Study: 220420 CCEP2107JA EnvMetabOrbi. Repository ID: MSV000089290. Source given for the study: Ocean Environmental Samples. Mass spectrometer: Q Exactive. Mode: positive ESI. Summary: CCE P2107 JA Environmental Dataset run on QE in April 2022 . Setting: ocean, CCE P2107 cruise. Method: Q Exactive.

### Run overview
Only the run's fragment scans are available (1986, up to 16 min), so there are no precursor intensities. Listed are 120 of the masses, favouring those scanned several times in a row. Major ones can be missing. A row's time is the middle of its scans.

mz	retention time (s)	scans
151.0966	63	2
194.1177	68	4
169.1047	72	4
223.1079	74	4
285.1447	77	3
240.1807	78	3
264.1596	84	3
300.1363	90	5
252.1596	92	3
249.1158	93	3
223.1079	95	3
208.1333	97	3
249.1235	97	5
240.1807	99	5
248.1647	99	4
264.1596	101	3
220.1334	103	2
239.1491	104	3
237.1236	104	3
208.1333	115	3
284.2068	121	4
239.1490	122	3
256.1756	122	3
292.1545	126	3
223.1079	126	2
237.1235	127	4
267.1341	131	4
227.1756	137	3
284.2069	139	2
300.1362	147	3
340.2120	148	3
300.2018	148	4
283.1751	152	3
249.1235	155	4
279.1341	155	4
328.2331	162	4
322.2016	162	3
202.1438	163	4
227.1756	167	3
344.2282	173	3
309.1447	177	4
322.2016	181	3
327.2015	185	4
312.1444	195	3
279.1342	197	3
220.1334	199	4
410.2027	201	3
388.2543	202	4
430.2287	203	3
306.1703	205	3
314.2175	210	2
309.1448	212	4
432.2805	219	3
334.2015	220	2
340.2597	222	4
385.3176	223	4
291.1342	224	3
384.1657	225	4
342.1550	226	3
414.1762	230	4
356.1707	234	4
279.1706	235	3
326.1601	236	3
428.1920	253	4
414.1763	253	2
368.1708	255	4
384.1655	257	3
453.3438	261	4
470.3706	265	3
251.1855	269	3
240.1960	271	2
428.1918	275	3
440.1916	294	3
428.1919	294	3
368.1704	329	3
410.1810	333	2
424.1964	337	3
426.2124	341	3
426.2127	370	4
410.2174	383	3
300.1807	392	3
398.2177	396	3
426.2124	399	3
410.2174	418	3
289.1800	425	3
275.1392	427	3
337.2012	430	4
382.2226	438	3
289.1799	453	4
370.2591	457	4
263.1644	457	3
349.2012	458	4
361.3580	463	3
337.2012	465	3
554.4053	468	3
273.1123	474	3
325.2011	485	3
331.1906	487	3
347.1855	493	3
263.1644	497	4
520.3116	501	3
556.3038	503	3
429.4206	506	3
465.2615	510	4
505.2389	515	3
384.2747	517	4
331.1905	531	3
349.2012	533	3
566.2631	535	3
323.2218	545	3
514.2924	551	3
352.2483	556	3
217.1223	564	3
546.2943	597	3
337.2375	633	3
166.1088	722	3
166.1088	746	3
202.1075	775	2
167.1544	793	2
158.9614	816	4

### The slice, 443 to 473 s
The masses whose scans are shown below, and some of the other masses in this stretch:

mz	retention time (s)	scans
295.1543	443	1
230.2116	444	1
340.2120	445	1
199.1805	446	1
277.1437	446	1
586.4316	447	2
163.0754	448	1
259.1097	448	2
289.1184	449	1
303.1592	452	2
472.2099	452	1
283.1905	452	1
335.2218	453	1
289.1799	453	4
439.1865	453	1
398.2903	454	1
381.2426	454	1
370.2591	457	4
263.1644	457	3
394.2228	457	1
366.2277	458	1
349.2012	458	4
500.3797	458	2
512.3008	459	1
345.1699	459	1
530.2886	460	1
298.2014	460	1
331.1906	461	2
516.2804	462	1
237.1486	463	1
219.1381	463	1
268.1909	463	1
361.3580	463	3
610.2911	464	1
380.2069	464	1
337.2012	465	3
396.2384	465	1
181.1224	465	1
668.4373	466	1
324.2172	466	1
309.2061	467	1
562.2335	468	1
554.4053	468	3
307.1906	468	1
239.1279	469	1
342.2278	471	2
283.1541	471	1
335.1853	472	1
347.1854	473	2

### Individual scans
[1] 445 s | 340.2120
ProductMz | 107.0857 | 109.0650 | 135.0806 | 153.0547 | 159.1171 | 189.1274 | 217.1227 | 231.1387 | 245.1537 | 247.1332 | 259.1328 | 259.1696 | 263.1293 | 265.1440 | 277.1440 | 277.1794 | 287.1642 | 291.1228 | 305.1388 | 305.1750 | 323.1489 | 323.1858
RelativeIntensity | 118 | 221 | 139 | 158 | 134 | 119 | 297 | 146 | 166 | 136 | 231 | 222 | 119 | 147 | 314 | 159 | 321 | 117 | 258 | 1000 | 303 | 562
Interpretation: C18H30NO5+; most likely C18H26O5 as [M+NH4]+. No structure assigned.

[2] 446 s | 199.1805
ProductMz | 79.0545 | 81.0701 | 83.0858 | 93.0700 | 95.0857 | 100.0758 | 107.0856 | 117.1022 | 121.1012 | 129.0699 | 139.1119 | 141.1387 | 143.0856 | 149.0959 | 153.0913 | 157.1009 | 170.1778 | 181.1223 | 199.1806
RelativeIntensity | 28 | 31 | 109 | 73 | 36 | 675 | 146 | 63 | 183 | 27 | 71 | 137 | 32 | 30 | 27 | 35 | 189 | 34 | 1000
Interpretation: Assigned product ions: 107.0856 C8H11+, 100.0758 C5H10NO+. C11H23N2O+; most likely C11H22N2O as [M+H]+. No structure assigned.

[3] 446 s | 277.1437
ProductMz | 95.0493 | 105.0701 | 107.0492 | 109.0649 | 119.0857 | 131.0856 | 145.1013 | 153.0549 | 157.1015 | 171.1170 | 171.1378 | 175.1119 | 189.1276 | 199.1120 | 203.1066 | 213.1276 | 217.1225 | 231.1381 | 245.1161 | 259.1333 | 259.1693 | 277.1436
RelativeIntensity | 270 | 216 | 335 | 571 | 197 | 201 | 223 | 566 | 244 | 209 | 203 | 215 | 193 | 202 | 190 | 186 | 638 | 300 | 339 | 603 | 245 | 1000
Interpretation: Fragments: 259.1333 C16H19O3+, 231.1381 C15H19O2+, 217.1225 C14H17O2+, 153.0549 C8H9O3+, 109.0649 C7H9O+, 107.0492 C7H7O+. Composition C16H21O4+; not identified further.

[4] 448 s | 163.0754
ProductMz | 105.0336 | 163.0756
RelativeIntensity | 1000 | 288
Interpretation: Composition C10H11O2+; not identified further.

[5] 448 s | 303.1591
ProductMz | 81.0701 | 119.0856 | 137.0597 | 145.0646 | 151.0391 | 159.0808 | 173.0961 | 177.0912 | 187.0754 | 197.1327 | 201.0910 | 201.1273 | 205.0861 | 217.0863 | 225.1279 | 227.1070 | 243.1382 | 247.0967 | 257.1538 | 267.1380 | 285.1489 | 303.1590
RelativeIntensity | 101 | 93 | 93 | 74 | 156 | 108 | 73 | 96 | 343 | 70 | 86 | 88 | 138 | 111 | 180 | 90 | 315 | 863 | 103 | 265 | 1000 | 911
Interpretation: Fragments: 285.1489 C18H21O3+, 247.0967 C14H15O4+, 187.0754 C12H11O2+. Composition C18H23O4+; not identified further.

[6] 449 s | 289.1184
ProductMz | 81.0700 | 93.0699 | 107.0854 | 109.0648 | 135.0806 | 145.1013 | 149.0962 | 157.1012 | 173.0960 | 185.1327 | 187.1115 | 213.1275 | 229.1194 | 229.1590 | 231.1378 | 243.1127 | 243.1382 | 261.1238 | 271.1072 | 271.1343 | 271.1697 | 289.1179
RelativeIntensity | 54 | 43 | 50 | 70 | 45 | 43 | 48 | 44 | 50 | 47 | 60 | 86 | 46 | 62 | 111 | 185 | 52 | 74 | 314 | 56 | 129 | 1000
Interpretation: Fragment formulas: 271.1072 C15H15N2O3+, 261.1238 C14H17N2O3+, 243.1127 C14H15N2O2+, 187.1115 C13H15O+, 109.0648 C7H9O+, 81.0700 C6H9+. C15H17N2O4+; most likely C15H16N2O4 as [M+H]+. No structure assigned.

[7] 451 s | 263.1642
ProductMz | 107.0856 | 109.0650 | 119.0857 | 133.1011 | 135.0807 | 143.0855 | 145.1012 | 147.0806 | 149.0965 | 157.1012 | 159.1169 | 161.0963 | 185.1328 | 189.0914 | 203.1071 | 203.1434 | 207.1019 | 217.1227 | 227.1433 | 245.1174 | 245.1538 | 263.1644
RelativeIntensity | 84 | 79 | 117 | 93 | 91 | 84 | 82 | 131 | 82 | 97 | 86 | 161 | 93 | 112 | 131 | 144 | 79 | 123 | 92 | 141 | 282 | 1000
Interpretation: Fragments: 245.1538 C16H21O2+, 161.0963 C11H13O+. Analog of Damsin (C=C1C(=O)OC2C1CCC(C)C1CCC(=O)C12C); mass difference +14.0157, +CH2. That gives C16H22O3 ([M+H]+). The formula is firmer than the structure.

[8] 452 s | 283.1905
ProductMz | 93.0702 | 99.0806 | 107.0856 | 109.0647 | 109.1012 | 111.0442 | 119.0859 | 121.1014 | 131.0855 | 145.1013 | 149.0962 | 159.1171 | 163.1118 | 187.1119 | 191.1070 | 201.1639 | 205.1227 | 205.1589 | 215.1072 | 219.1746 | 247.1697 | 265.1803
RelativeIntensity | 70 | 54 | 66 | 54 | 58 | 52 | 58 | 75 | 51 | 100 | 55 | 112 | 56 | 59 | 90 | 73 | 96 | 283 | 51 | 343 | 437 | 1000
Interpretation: Assigned ions: 265.1803 C16H25O3+, 247.1697 C16H23O2+, 219.1746 C15H23O+, 205.1589 C14H21O+. C16H27O4+; most likely C16H26O4 as [M+H]+. No structure assigned.

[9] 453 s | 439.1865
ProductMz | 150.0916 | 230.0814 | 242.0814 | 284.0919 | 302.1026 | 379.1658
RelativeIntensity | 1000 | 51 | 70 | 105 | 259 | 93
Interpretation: Peaks explained: 302.1026 C16H16NO5+, 150.0916 C9H12NO+. Composition C24H27N2O6+; not identified further.

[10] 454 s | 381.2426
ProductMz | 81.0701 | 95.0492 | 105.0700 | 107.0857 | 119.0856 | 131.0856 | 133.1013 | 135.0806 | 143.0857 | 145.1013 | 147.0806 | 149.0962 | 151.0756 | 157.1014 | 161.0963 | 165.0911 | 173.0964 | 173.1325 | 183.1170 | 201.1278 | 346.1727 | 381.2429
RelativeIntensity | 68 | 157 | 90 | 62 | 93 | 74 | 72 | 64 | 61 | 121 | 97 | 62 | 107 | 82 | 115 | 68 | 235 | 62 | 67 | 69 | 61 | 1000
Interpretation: Assigned product ions: 173.0964 C12H13O+, 95.0492 C6H7O+. Composition C25H33O3+; not identified further.

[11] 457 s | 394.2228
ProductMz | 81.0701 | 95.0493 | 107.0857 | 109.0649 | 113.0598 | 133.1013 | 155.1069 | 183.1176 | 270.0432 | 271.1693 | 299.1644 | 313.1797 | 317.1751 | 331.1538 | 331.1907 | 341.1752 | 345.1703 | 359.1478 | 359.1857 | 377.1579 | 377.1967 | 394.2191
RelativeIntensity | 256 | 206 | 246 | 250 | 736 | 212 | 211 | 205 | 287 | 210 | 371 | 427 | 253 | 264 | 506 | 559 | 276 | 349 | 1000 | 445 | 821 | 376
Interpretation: Fragment formulas: 377.1967 C21H29O6+, 359.1857 C21H27O5+. C21H32NO6+; most likely C21H28O6 as [M+NH4]+. No structure assigned.

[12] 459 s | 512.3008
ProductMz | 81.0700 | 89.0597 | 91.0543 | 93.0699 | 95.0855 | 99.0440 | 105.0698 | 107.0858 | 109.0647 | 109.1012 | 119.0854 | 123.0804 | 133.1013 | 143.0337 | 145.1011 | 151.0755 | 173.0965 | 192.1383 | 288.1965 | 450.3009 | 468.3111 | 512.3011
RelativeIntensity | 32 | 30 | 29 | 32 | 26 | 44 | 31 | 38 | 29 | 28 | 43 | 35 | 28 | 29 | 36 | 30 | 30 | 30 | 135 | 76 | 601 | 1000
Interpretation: Neutral losses: CO2 to 468.3111. Assigned product ions: 468.3111 C29H42NO4+, 450.3009 C29H40NO3+, 288.1965 C18H26NO2+. Ion formula probably C30H42NO6+.

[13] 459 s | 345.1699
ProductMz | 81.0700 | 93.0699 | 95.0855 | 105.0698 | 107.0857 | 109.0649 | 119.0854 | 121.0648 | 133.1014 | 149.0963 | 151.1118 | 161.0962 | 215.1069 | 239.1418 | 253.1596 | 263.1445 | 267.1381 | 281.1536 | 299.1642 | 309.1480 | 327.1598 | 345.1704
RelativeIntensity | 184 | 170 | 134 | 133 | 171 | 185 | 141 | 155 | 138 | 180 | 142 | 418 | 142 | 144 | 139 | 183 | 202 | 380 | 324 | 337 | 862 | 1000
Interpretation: Assigned ions: 327.1598 C20H23O4+, 161.0962 C11H13O+. Composition C20H25O5+; not identified further.

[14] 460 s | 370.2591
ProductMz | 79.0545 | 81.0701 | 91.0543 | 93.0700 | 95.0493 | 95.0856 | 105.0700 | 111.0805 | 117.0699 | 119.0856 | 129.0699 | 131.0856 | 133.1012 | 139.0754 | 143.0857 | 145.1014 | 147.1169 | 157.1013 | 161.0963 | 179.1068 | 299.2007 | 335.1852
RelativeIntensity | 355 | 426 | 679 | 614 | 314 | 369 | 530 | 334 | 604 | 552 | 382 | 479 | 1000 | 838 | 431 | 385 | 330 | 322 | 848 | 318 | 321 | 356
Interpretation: Assigned ions: 161.0963 C11H13O+, 139.0754 C8H11O2+. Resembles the [M+NH4]+ spectrum of 7-hydroxy-1,4a-dimethyl-9-oxo-7-propan-2-yl-2,3,4,4b,5,6,10,10a-octahydrophenanthrene-1-carboxylic acid (CC(C)C1(O)C=C2C(=O)CC3C(C)(C(=O)O)CCCC3(C)C2CC1, m/z 352.2482); the precursor differs by +H2O. That gives C20H36NO5+. The link is tentative.

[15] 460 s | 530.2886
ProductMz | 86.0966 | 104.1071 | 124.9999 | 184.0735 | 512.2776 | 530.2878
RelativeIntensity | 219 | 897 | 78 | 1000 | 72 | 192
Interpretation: Formula candidates: C26H45NO8P+, score 0.87. The first would be C26H44NO8P as [M+H]+. Under C26H45NO8P+: assigned product ions: 184.0735 C5H15NO4P+, 104.1071 C5H14NO+. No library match.

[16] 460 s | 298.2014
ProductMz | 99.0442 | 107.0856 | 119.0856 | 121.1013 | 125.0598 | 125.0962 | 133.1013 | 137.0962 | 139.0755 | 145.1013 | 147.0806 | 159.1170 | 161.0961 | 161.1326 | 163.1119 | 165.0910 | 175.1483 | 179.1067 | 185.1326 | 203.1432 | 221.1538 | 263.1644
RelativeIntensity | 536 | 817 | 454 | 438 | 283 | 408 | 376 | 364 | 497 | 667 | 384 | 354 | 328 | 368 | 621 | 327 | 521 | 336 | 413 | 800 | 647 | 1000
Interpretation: Fragment formulas: 263.1644 C16H23O3+, 107.0856 C8H11+. Composition C16H28NO4+; not identified further.

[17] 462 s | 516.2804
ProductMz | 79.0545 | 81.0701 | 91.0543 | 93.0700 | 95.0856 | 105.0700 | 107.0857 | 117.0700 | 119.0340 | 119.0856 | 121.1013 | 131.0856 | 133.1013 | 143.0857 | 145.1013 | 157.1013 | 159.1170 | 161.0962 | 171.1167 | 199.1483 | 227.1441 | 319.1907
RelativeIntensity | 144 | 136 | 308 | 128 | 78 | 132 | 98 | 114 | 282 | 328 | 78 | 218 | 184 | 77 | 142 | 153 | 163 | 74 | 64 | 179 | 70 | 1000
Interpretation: Assigned product ions: 319.1907 C19H27O4+, 119.0856 C9H11+, 119.0340 C4H7O4+, 91.0543 C7H7+. C25H42NO10+; most likely C25H38O10 as [M+NH4]+. No structure assigned.

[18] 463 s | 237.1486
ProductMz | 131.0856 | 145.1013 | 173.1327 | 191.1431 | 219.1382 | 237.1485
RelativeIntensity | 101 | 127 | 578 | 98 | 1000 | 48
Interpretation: Fragments: 219.1382 C14H19O2+, 173.1327 C13H17+. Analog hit: Pterosin G | Cc1cc2c(c(C)c1CCO)C(=O)C(CO)C2 | [M+H]+ | delta +2.0157 | +H2. That gives C14H20O3 ([M+H]+). Probably two more hydrogens (a reduced form); the site is not known. The scaffold is a hypothesis.

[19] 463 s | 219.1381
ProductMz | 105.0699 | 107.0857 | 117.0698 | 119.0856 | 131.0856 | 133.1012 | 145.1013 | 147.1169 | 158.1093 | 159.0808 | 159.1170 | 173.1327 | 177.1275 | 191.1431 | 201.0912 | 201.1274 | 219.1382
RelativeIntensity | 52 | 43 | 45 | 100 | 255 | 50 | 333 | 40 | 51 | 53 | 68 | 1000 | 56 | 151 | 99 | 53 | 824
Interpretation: Appears at about the same time as scan 18, and together they fit one molecule, C14H20O3, as [M+H]+ there and [M+H-H2O]+ here. The ion is then C14H19O2+.

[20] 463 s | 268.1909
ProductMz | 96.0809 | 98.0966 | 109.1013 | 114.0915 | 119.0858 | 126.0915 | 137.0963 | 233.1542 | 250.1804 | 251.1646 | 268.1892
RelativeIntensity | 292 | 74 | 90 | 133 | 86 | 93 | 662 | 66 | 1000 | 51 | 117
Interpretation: Composition C15H26NO3+; not identified further.
Possible structures for C15H25NO3 [M+H]+ (probability):
2-[1-[(2-oxoazepan-1-yl)methyl]cyclohexyl]acetic acid, O=C(O)CC1(CN2CCCCCC2=O)CCCCC1: 0.28
not listed: 0.72

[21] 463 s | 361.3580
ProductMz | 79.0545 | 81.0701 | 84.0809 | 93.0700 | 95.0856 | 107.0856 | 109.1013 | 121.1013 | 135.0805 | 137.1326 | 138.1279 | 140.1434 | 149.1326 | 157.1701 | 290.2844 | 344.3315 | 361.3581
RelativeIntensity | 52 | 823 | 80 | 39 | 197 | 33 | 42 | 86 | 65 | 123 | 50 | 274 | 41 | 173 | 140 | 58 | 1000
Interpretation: Peaks explained: 140.1434 C9H18N+, 95.0856 C7H11+, 81.0701 C6H9+. C24H45N2+; most likely C24H44N2 as [M+H]+. No structure assigned.
Possible structures for C24H44N2 [M+H]+ (probability):
CC(C)=CCCC(C)=CCCC(C)=CCN(CC=C(C)C)CCCCN (in silico): 0.21
not listed: 0.79

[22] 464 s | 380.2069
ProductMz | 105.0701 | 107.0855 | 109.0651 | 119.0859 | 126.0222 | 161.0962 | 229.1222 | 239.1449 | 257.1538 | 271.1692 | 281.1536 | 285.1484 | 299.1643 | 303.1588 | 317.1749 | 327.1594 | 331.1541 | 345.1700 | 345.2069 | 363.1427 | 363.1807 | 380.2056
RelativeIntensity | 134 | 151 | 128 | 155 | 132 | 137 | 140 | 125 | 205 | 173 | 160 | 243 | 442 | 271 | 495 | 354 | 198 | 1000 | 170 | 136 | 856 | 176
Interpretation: Assigned product ions: 363.1807 C20H27O6+, 345.1700 C20H25O5+, 327.1594 C20H23O4+, 317.1749 C19H25O4+, 303.1588 C18H23O4+, 299.1643 C19H23O3+. C20H30NO6+; most likely C20H26O6 as [M+NH4]+. No structure assigned.

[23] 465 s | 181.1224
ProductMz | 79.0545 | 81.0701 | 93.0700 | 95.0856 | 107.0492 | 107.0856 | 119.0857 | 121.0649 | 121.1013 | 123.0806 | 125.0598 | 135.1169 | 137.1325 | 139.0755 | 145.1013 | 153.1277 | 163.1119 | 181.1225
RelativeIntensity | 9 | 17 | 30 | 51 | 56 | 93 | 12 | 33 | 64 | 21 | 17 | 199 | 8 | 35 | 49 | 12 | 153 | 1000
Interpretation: Neutral formula C11H16O2 ([M+H]+); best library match Dihydroactinidiolide, SMILES CC1(C)CCCC2(C)OC(=O)C=C12.

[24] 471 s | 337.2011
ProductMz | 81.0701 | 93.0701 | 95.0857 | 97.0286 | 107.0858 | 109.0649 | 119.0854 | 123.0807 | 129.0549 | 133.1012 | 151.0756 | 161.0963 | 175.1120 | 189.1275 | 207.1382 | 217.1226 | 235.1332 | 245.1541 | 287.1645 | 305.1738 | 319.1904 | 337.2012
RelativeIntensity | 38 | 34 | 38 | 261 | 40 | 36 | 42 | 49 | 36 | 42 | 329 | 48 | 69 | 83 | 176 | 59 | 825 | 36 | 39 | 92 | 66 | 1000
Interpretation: Composition C19H29O5+; not identified further.

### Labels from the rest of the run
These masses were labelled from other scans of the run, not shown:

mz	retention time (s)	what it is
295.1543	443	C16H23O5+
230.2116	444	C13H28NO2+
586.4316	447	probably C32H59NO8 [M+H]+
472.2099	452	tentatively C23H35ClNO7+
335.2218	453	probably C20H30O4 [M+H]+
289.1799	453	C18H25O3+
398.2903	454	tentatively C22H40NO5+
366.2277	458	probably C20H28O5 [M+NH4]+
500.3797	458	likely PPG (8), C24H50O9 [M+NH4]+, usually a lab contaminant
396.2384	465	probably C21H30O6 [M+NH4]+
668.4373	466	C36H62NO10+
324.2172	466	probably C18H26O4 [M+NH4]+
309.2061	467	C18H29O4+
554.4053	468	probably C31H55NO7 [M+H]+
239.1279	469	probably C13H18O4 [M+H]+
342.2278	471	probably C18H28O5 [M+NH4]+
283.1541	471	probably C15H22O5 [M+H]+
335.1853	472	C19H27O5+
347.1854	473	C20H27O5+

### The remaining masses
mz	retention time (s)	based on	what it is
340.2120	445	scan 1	probably C18H26O5 [M+NH4]+
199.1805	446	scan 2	probably C11H22N2O [M+H]+
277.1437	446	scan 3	C16H21O4+
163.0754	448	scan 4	C10H11O2+
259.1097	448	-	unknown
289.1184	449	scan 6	probably C15H16N2O4 [M+H]+
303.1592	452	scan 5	C18H23O4+
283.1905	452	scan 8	probably C16H26O4 [M+H]+
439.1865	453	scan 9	C24H27N2O6+
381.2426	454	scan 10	C25H33O3+
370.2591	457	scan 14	C20H36NO5+
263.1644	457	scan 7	probably C16H22O3 [M+H]+
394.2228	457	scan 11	probably C21H28O6 [M+NH4]+
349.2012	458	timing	probably [M+H]+ of the molecule that gives 366.2277 (C20H28O5)
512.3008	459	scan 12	tentatively C30H42NO6+
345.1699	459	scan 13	C20H25O5+
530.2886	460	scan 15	unknown
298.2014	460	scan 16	C16H28NO4+
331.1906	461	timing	probably [M+H-H2O]+ of the molecule that gives 366.2277 (C20H28O5)
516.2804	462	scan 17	probably C25H38O10 [M+NH4]+
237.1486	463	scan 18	probably C14H20O3 [M+H]+
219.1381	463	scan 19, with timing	probably [M+H-H2O]+ of the molecule that gives 237.1486 (C14H20O3)
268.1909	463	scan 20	C15H26NO3+
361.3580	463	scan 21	probably C24H44N2 [M+H]+
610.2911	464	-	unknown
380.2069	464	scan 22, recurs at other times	probably C20H26O6 [M+NH4]+ (perhaps background, or a peak's tail)
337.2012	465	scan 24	C19H29O5+
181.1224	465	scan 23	putatively Dihydroactinidiolide, C11H16O2 [M+H]+
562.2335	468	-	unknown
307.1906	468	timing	probably [M+H-H2O]+ of the molecule that gives 342.2278 (C18H28O5)

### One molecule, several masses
- At 458 s, 3 masses probably come from one molecule, C20H28O5: 366.2277 [M+NH4]+, 349.2012 [M+H]+ and 331.1906 [M+H-H2O]+.
- At 463 s, 2 masses probably come from one molecule, C14H20O3: 237.1486 [M+H]+ and 219.1381 [M+H-H2O]+.
- At 471 s, 2 masses probably come from one molecule, C18H28O5: 342.2278 [M+NH4]+ and 307.1906 [M+H-H2O]+.